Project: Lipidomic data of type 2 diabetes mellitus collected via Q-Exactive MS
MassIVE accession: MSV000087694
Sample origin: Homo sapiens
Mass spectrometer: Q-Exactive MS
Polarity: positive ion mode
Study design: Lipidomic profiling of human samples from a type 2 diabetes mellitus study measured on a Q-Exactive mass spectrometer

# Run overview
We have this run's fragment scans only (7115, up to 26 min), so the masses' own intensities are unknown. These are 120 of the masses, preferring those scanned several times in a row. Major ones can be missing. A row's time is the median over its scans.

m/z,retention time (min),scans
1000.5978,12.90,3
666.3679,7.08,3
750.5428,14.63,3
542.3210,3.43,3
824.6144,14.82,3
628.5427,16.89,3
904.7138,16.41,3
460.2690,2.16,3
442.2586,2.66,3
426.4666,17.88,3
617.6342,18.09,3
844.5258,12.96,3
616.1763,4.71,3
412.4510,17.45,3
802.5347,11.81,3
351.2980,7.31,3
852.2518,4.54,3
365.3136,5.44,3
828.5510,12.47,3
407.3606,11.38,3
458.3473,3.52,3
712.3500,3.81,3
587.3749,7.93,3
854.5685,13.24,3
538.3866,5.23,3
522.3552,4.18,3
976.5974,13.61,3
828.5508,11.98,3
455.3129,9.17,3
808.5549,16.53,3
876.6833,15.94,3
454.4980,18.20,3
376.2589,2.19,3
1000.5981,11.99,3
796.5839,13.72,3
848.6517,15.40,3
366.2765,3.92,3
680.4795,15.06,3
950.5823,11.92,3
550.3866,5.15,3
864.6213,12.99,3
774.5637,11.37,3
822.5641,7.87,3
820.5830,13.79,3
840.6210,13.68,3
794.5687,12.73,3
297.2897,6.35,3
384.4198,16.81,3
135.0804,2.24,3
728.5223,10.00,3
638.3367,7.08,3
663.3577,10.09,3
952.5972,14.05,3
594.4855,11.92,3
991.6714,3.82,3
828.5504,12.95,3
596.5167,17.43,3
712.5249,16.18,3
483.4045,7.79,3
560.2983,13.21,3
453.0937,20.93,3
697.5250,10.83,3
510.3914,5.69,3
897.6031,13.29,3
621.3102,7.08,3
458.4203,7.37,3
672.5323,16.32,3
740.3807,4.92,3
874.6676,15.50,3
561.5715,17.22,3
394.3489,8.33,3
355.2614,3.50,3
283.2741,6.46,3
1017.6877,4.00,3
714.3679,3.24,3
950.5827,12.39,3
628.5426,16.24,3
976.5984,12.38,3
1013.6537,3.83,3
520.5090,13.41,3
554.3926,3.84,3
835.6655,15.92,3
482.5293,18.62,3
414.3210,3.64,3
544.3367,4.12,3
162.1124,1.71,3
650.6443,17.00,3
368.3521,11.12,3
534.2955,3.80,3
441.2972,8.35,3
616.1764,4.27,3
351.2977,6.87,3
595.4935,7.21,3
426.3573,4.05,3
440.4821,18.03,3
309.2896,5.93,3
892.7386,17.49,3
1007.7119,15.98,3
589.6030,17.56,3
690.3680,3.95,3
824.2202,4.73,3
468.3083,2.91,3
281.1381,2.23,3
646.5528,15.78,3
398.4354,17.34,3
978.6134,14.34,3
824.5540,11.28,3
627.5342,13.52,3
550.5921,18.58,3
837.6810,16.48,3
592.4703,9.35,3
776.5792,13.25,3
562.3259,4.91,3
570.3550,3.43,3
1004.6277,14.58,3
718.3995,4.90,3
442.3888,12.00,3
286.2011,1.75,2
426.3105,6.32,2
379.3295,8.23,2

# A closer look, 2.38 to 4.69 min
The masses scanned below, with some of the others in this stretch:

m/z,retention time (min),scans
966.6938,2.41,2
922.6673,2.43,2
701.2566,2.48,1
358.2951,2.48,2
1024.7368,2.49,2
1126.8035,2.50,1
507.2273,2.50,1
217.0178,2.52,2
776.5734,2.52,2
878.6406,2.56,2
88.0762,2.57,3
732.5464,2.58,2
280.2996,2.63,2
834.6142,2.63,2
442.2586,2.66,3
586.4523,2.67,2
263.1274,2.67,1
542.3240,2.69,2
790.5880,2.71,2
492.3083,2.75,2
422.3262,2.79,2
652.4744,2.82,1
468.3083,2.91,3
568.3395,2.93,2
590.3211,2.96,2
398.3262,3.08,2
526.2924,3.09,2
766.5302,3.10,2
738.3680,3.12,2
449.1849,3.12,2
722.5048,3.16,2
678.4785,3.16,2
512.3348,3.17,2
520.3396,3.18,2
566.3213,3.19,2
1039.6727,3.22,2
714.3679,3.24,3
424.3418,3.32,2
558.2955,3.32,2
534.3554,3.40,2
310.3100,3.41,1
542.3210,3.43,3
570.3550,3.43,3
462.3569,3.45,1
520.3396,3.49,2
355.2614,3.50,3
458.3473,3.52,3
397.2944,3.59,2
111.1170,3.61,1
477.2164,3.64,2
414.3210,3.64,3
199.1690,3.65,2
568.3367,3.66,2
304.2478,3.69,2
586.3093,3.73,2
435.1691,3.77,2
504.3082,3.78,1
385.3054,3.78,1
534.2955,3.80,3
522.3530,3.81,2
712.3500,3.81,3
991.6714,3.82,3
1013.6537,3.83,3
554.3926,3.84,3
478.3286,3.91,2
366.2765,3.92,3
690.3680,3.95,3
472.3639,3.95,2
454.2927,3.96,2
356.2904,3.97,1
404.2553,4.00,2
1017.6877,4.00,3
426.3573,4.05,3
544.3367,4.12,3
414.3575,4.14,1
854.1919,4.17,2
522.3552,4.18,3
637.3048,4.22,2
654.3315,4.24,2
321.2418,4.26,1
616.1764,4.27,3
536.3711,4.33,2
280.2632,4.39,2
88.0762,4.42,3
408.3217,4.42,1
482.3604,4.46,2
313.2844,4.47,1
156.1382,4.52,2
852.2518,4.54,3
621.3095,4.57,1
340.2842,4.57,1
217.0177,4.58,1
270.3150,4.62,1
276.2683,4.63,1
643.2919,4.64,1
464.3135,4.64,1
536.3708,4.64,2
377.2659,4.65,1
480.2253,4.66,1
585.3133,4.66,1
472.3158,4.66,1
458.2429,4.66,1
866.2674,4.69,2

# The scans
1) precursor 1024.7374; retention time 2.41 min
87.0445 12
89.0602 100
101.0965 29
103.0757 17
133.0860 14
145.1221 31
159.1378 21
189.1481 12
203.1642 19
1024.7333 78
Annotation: By mass alone: 133.0860 C6H13O3+, 103.0757 C5H11O2+, 101.0965 C6H13O+, 89.0602 C4H9O2+, 87.0445 C4H7O2+. Possible markers: 89.0602 (polyethylene glycol unit).

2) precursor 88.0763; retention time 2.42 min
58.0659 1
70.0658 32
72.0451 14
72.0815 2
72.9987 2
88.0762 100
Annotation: Likely formula C4H9NO ([M+H]+, ion C4H10NO+).
Assigned peaks: 88.0762 C4H10NO+ (precursor); 72.0451 C3H6NO+ (CH4 lost); 70.0658 C4H8N+ (H2O lost)

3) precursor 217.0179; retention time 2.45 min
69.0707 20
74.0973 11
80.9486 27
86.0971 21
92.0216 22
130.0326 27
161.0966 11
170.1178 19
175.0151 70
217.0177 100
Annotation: Not annotated.

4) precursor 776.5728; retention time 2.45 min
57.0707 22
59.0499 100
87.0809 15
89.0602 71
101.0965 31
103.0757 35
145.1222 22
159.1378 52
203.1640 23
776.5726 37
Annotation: Likely formula C38H78O14 ([M+NH4]+, ion C38H82NO14+).
Assigned peaks: 776.5726 C38H82NO14+ (precursor); 203.1640 C11H23O3+; 159.1378 C9H19O2+; 145.1222 C8H17O2+; 103.0757 C5H11O2+; 101.0965 C6H13O+; 89.0602 C4H9O2+; 87.0809 C5H11O+; 59.0499 C3H7O+; 57.0707 C4H9+

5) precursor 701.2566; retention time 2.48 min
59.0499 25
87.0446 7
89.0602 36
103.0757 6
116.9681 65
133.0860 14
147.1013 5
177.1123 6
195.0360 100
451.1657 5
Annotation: By mass alone: 133.0860 C6H13O3+, 103.0757 C5H11O2+, 89.0602 C4H9O2+, 87.0446 C4H7O2+. Possible markers: 89.0602 (polyethylene glycol unit).

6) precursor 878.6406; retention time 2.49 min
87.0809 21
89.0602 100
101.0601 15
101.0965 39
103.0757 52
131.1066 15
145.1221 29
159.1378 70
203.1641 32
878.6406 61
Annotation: By mass alone: 131.1066 C7H15O2+, 103.0757 C5H11O2+, 101.0965 C6H13O+, 101.0601 C5H9O2+, 89.0602 C4H9O2+, 87.0809 C5H11O+. Possible markers: 89.0602 (polyethylene glycol unit).

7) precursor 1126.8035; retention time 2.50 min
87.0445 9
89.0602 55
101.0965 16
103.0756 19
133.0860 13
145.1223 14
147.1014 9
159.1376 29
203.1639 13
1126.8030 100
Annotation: By mass alone: 145.1223 C8H17O2+, 133.0860 C6H13O3+, 103.0756 C5H11O2+, 101.0965 C6H13O+, 89.0602 C4H9O2+, 87.0445 C4H7O2+. Possible markers: 133.0860 (polyethylene glycol unit), 89.0602 (polyethylene glycol unit).

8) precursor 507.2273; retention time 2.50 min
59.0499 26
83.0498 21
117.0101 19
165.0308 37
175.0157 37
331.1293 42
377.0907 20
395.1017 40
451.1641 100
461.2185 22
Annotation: By mass alone: 83.0498 C5H7O+.

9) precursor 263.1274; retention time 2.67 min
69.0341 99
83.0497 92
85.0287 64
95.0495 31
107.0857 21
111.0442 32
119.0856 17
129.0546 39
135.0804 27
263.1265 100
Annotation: Tentative formulas, best first: C15H19O4+ 0.88. Under C15H19O4+: fragments: 135.0804 C9H11O+, 129.0546 C6H9O3+, 119.0856 C9H11+, 111.0442 C6H7O2+, 107.0857 C8H11+, 95.0495 C6H7O+, 85.0287 C4H5O2+, 83.0497 C5H7O+, 69.0341 C4H5O+.

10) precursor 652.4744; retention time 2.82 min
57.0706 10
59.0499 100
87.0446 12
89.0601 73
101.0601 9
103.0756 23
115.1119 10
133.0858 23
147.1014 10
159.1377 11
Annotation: By mass alone: 133.0858 C6H13O3+, 115.1119 C7H15O+, 103.0756 C5H11O2+, 101.0601 C5H9O2+, 89.0601 C4H9O2+, 87.0446 C4H7O2+. Possible markers: 133.0858 (polyethylene glycol unit), 89.0601 (polyethylene glycol unit).

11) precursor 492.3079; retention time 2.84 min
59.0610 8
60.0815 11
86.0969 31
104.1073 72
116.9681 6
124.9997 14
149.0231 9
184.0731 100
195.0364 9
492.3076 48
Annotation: A weak lead: LPC 16:2, C24H46NO7P, [M+H]+.
Assigned peaks: 492.3076 C24H47NO7P+ (precursor); 184.0731 C5H15NO4P+; 149.0231 C8H5O3+; 124.9997 C2H6O4P+; 104.1073 C5H14NO+; 86.0969 C5H12N+; 60.0815 C3H10N+

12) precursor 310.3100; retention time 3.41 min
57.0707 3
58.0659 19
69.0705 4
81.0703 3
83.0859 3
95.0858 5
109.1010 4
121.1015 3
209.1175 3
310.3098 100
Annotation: Ion formula C20H40NO+; adduct and structure open.
Assigned peaks: 310.3098 C20H40NO+ (precursor); 121.1015 C9H13+; 109.1010 C8H13+; 95.0858 C7H11+; 83.0859 C6H11+; 81.0703 C6H9+; 69.0705 C5H9+; 58.0659 C3H8N+; 57.0707 C4H9+

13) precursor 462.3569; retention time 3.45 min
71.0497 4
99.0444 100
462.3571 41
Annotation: Best ion formula, uncertain: C28H48NO4+.
Assigned peaks: 462.3571 C28H48NO4+ (precursor); 99.0444 C5H7O2+; 71.0497 C4H7O+

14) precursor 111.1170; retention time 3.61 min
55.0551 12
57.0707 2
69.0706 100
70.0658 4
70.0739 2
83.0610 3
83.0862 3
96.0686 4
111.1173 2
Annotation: Ion formula C8H15+; adduct and structure open.
Assigned peaks: 111.1173 C8H15+ (precursor); 69.0706 C5H9+ (C3H6 lost); 55.0551 C4H7+ (C4H8 lost)

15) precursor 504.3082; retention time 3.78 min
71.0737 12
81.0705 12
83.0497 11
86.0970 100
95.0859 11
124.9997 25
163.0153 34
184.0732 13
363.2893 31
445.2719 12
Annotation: Ion formula C25H47NO7P+; adduct and structure open. Class: Glycerophospholipids.
Assigned peaks: 445.2719 C23H42O6P+ (C2H5NO lost); 363.2893 C23H39O3+; 184.0732 C5H15NO4P+; 163.0153 C5H8O4P+; 124.9997 C2H6O4P+; 95.0859 C7H11+; 86.0970 C5H12N+; 83.0497 C5H7O+; 81.0705 C6H9+

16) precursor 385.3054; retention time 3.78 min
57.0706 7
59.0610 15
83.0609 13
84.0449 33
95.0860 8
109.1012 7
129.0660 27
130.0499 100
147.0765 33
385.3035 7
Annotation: Likely Gln-C16:0, CCCCCCCCCCCCCCCC(=O)NC(CCC(N)=O)C(=O)O or a close isomer (C21H40N2O4, [M+H]+). Class: Carboxylic acids and derivatives.
Assigned peaks: 385.3035 C21H41N2O4+ (precursor); 147.0765 C5H11N2O3+; 130.0499 C5H8NO3+; 129.0660 C5H9N2O2+; 109.1012 C8H13+; 95.0860 C7H11+; 84.0449 C4H6NO+; 83.0609 C4H7N2+; 59.0610 C2H7N2+; 57.0706 C4H9+

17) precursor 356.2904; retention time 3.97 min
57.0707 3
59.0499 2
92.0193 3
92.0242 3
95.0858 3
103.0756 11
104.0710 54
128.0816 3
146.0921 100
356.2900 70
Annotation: Likely formula C19H37N3O3 ([M+H]+, ion C19H38N3O3+).
Assigned peaks: 356.2900 C19H38N3O3+ (precursor); 146.0921 C5H12N3O2+; 104.0710 C4H10NO2+; 103.0756 C5H11O2+
Ranked candidates for C19H37N3O3 [M+H]+: 0.15 CCCCCCCCCCCCCC(=O)NC(=N)N(C)CC(=O)OC (in silico); 0.85 something else

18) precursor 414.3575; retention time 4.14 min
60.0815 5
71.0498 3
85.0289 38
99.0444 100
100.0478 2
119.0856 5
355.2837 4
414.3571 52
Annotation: Ion formula C24H48NO4+; adduct and structure open.
Assigned peaks: 414.3571 C24H48NO4+ (precursor); 119.0856 C9H11+; 99.0444 C5H7O2+; 85.0289 C4H5O2+; 60.0815 C3H10N+

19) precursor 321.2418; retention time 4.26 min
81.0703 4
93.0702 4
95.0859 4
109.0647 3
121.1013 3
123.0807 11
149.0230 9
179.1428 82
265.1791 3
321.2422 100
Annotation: Ion formula C20H33O3+; adduct and structure open.
Assigned peaks: 321.2422 C20H33O3+ (precursor); 179.1428 C12H19O+; 123.0807 C8H11O+; 121.1013 C9H13+; 95.0859 C7H11+; 93.0702 C7H9+; 81.0703 C6H9+

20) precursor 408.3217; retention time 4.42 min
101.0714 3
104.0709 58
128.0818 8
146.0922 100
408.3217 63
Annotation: Likely formula C23H41N3O3 ([M+H]+, ion C23H42N3O3+).
Assigned peaks: 408.3217 C23H42N3O3+ (precursor); 146.0922 C5H12N3O2+; 128.0818 C5H10N3O+; 104.0709 C4H10NO2+
Ranked candidates for C23H41N3O3 [M+H]+: 0.20 CCCCCC=CCC=CCCCCCCCC(=O)NC(=N)N(C)CC(=O)OC (in silico); 0.80 something else

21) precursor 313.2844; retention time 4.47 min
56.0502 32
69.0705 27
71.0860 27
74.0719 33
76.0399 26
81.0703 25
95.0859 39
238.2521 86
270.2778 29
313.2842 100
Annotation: Likely formula C18H36N2O2 ([M+H]+, ion C18H37N2O2+).
Assigned peaks: 313.2842 C18H37N2O2+ (precursor); 95.0859 C7H11+; 81.0703 C6H9+; 76.0399 C2H6NO2+; 71.0860 C5H11+; 69.0705 C5H9+; 56.0502 C3H6N+

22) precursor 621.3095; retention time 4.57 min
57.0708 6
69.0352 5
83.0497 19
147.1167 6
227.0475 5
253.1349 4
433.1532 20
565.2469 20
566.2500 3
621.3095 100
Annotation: Best ion formula, uncertain: C33H51O7P2+.

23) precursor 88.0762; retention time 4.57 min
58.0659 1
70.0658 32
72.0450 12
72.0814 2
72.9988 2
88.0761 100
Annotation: Likely formula C4H9NO ([M+H]+, ion C4H10NO+).
Assigned peaks: 88.0761 C4H10NO+ (precursor); 72.0450 C3H6NO+ (CH4 lost); 70.0658 C4H8N+ (H2O lost)

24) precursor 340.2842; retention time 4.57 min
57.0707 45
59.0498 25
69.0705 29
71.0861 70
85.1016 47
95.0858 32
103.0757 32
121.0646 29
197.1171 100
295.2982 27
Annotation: Likely formula C20H34O3 ([M+NH4]+, ion C20H38NO3+).
Assigned peaks: 197.1171 C11H17O3+; 121.0646 C8H9O+; 103.0757 C5H11O2+; 95.0858 C7H11+; 85.1016 C6H13+; 71.0861 C5H11+; 69.0705 C5H9+; 59.0498 C3H7O+; 57.0707 C4H9+

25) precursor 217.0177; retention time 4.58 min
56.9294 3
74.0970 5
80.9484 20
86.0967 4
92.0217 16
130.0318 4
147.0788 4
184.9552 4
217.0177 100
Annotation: No annotation.

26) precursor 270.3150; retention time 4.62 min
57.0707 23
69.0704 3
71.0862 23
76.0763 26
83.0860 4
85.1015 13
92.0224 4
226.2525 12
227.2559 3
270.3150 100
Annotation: Ion formula C18H40N+; adduct and structure open. Class: Organonitrogen compounds.
Assigned peaks: 270.3150 C18H40N+ (precursor); 226.2525 C15H32N+ (C3H8 lost); 85.1015 C6H13+; 83.0860 C6H11+; 71.0862 C5H11+; 69.0704 C5H9+; 57.0707 C4H9+

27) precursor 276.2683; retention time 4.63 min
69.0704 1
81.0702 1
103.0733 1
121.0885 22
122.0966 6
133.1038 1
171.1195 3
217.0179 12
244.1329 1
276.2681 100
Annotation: Best ion formula, uncertain: C19H34N+.
Assigned peaks: 276.2681 C19H34N+ (precursor); 122.0966 C8H12N+; 121.0885 C8H11N+•

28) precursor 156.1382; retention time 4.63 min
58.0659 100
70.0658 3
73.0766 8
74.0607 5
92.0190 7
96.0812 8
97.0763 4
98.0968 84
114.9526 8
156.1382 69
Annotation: Tentatively Triacetonamine, CC1(C)CC(=O)CC(C)(C)N1 (C9H17NO, [M+H]+).
Assigned peaks: 156.1382 C9H18NO+ (precursor); 98.0968 C6H12N+ (C3H6O lost); 96.0812 C6H10N+ (C3H8O lost); 74.0607 C3H8NO+ (C6H10 lost); 58.0659 C3H8N+ (C6H10O lost)
Ranked candidates for C9H17NO [M+H]+: 0.66 Triacetonamine, CC1(C)CC(=O)CC(C)(C)N1; 0.34 something else

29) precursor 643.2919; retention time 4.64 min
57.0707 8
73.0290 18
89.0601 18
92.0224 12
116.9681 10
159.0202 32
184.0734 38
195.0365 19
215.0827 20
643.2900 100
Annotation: By mass alone: 89.0601 C4H9O2+, 73.0290 C3H5O2+. Possible markers: 89.0601 (polyethylene glycol unit).

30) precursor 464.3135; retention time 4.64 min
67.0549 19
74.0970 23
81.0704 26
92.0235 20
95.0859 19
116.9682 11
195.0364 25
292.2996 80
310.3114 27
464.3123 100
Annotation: Best ion formula, uncertain: C23H47NO6P+.

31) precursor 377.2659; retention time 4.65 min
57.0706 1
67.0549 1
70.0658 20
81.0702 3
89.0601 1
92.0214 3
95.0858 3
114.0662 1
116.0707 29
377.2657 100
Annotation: Best ion formula, uncertain: C18H37N2O6+.
Assigned peaks: 377.2657 C18H37N2O6+ (precursor); 116.0707 C5H10NO2+; 95.0858 C7H11+; 89.0601 C4H9O2+; 81.0702 C6H9+; 70.0658 C4H8N+; 57.0706 C4H9+

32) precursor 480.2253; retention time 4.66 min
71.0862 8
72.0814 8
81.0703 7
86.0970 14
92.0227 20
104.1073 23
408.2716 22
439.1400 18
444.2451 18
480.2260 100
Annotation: By mass alone: 104.1073 C5H14NO+, 86.0970 C5H12N+, 81.0703 C6H9+, 72.0814 C4H10N+, 71.0862 C5H11+. Possible markers: 104.1073 (choline).

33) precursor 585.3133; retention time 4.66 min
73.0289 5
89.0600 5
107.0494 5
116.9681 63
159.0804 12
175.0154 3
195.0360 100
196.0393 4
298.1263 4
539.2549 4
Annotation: By mass alone: 159.0804 C11H11O+, 107.0494 C7H7O+, 89.0600 C4H9O2+, 73.0289 C3H5O2+.

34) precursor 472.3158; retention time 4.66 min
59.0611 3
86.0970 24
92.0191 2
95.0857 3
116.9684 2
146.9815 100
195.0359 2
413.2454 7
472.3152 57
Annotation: Likely formula C23H48NO5P ([M+Na]+, ion C23H48NNaO5P+).
Assigned peaks: 472.3152 C23H48NNaO5P+ (precursor); 146.9815 C2H5NaO4P+; 86.0970 C5H12N+
Ranked candidates: 0.14 CCCCCCCCCCCCCCCCCC(=O)OP(=O)(O)OCC[N+](C)(C)C as [M+Na]+; 0.07 CCCCCCCCCCCCOC1CCCC1COP(=O)([O-])OCC[N+](C)(C)C as [M+Na]+; 0.05 CCCCCCCCCCCCOCC1CCCC1OP(=O)([O-])OCC[N+](C)(C)C as [M+Na]+; 0.74 something else

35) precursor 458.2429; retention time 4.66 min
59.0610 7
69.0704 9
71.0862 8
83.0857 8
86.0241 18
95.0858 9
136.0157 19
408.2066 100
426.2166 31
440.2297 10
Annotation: By mass alone: 95.0858 C7H11+, 86.0241 C3H4NO2+, 83.0857 C6H11+, 71.0862 C5H11+, 69.0704 C5H9+, 59.0610 C2H7N2+. Tentative formulas, best first: C20H36N5O5S+ 0.40.

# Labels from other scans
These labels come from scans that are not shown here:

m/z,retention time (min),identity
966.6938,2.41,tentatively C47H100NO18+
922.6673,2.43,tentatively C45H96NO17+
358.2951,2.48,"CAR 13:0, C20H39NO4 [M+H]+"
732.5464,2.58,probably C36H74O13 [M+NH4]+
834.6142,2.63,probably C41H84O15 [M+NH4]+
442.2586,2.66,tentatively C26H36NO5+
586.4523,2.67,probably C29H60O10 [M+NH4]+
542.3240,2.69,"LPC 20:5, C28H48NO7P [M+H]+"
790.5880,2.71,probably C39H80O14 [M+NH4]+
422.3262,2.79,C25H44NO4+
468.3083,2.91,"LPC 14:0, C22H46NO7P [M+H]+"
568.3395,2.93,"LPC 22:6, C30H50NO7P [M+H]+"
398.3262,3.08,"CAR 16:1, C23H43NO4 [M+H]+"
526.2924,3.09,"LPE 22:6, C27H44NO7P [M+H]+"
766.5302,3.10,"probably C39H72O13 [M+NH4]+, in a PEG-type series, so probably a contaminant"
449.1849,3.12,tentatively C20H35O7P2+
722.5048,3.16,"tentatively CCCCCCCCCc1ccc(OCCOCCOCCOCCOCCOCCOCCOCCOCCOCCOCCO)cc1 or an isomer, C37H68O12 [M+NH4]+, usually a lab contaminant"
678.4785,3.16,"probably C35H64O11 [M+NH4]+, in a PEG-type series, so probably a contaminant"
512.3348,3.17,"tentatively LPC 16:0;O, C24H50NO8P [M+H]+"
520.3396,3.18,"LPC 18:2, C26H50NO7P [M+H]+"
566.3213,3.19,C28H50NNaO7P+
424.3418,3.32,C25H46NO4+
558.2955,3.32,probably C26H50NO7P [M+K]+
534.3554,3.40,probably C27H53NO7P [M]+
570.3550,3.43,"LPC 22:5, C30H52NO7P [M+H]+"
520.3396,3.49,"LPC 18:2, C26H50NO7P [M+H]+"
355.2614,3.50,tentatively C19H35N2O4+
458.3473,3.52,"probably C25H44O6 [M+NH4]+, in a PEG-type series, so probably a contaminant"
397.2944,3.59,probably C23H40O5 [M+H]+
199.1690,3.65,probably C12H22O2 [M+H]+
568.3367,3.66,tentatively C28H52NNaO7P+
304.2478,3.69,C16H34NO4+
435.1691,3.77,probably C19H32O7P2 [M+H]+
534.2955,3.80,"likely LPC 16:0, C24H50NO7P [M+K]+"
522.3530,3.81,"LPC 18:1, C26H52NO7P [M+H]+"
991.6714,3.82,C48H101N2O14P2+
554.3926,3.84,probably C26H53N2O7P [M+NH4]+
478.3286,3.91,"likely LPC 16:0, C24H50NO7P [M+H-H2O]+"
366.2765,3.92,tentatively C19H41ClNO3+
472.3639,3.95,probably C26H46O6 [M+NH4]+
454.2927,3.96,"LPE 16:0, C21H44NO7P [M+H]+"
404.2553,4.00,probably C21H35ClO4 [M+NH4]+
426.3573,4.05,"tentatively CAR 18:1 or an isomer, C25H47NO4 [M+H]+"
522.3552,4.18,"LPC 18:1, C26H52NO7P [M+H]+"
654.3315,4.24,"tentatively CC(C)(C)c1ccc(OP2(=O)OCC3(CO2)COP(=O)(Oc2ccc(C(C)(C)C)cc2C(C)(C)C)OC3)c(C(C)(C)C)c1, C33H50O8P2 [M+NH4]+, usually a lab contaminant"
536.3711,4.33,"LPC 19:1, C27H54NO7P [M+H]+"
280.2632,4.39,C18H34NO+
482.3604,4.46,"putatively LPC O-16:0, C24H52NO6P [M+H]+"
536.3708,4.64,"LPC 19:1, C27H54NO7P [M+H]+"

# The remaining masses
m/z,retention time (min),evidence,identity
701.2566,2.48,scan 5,unassigned
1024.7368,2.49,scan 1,unassigned
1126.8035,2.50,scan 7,unassigned
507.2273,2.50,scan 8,unassigned
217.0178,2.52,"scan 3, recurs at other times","unassigned (perhaps background, or a peak's tail)"
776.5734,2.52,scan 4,probably C38H78O14 [M+NH4]+
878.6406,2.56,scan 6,unassigned
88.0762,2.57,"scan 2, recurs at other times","probably C4H9NO [M+H]+ (perhaps background, or a peak's tail)"
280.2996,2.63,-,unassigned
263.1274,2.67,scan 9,unassigned
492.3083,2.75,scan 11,"tentatively LPC 16:2, C24H46NO7P [M+H]+"
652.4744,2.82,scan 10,unassigned
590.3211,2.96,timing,probably [M+Na]+ of the molecule that gives 568.3395 (LPC 22:6)
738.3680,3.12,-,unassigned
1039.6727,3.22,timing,probably [2M+H]+ of the molecule that gives 520.3396 (LPC 18:2)
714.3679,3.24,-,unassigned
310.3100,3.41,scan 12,C20H40NO+
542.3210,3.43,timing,probably [M+Na]+ of the molecule that gives 520.3396 (LPC 18:2)
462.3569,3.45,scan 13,tentatively C28H48NO4+
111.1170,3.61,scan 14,C8H15+
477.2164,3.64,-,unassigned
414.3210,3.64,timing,probably [M+NH4]+ of the molecule that gives 397.2944 (C23H40O5)
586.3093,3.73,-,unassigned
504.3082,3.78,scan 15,C25H47NO7P+
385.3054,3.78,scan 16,"likely Gln-C16:0 or an isomer, C21H40N2O4 [M+H]+"
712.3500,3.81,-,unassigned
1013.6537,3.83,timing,probably [2M+Na]+ of the molecule that gives 534.2955 (likely LPC 16:0)
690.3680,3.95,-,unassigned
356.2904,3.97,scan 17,probably C19H37N3O3 [M+H]+
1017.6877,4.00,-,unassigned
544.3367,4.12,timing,probably [M+Na]+ of the molecule that gives 522.3552 (LPC 18:1)
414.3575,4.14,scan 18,C24H48NO4+
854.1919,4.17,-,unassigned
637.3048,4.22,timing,"probably [M+H]+ of the molecule that gives 654.3315 (C33H50O8P2), usually a lab contaminant"
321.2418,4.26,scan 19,C20H33O3+
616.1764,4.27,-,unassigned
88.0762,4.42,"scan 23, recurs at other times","probably C4H9NO [M+H]+ (perhaps background, or a peak's tail)"
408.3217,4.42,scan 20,probably C23H41N3O3 [M+H]+
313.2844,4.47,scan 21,probably C18H36N2O2 [M+H]+
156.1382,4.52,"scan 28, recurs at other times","tentatively Triacetonamine, C9H17NO [M+H]+, usually a lab contaminant (perhaps background, or a peak's tail)"
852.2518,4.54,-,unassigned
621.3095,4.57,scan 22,tentatively C33H51O7P2+
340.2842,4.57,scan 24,probably C20H34O3 [M+NH4]+
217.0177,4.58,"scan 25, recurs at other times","unassigned (perhaps background, or a peak's tail)"
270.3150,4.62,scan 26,C18H40N+
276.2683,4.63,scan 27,tentatively C19H34N+
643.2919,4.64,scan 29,unassigned
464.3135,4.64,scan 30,tentatively C23H47NO6P+
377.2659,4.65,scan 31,tentatively C18H37N2O6+
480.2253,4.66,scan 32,unassigned
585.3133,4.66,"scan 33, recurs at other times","unassigned (perhaps background, or a peak's tail)"
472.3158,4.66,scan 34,probably C23H48NO5P [M+Na]+
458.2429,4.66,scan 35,unassigned
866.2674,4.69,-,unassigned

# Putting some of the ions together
- At 2.93 min, 2 masses probably come from one molecule, LPC 22:6 (C30H50NO7P): 568.3395 [M+H]+ and 590.3211 [M+Na]+.
- At 3.18 min, 2 masses probably come from one molecule, LPC 18:2 (C26H50NO7P): 520.3396 [M+H]+ and 1039.6727 [2M+H]+.
- At 3.49 min, 2 masses probably come from one molecule, LPC 18:2 (C26H50NO7P): 520.3396 [M+H]+ and 542.3210 [M+Na]+.
- At 3.59 min, 2 masses probably come from one molecule, C23H40O5: 397.2944 [M+H]+ and 414.3210 [M+NH4]+.
- At 3.80 min, 2 masses probably come from one molecule, likely LPC 16:0 (C24H50NO7P): 534.2955 [M+K]+ and 1013.6537 [2M+Na]+.
- At 4.18 min, 2 masses probably come from one molecule, LPC 18:1 (C26H52NO7P): 522.3552 [M+H]+ and 544.3367 [M+Na]+.
- At 4.24 min, 2 masses probably come from one molecule, tentatively CC(C)(C)c1ccc(OP2(=O)OCC3(CO2)COP(=O)(Oc2ccc(C(C)(C)C)cc2C(C)(C)C)OC3)c(C(C)(C)C)c1 (C33H50O8P2), usually a lab contaminant: 654.3315 [M+NH4]+ and 637.3048 [M+H]+.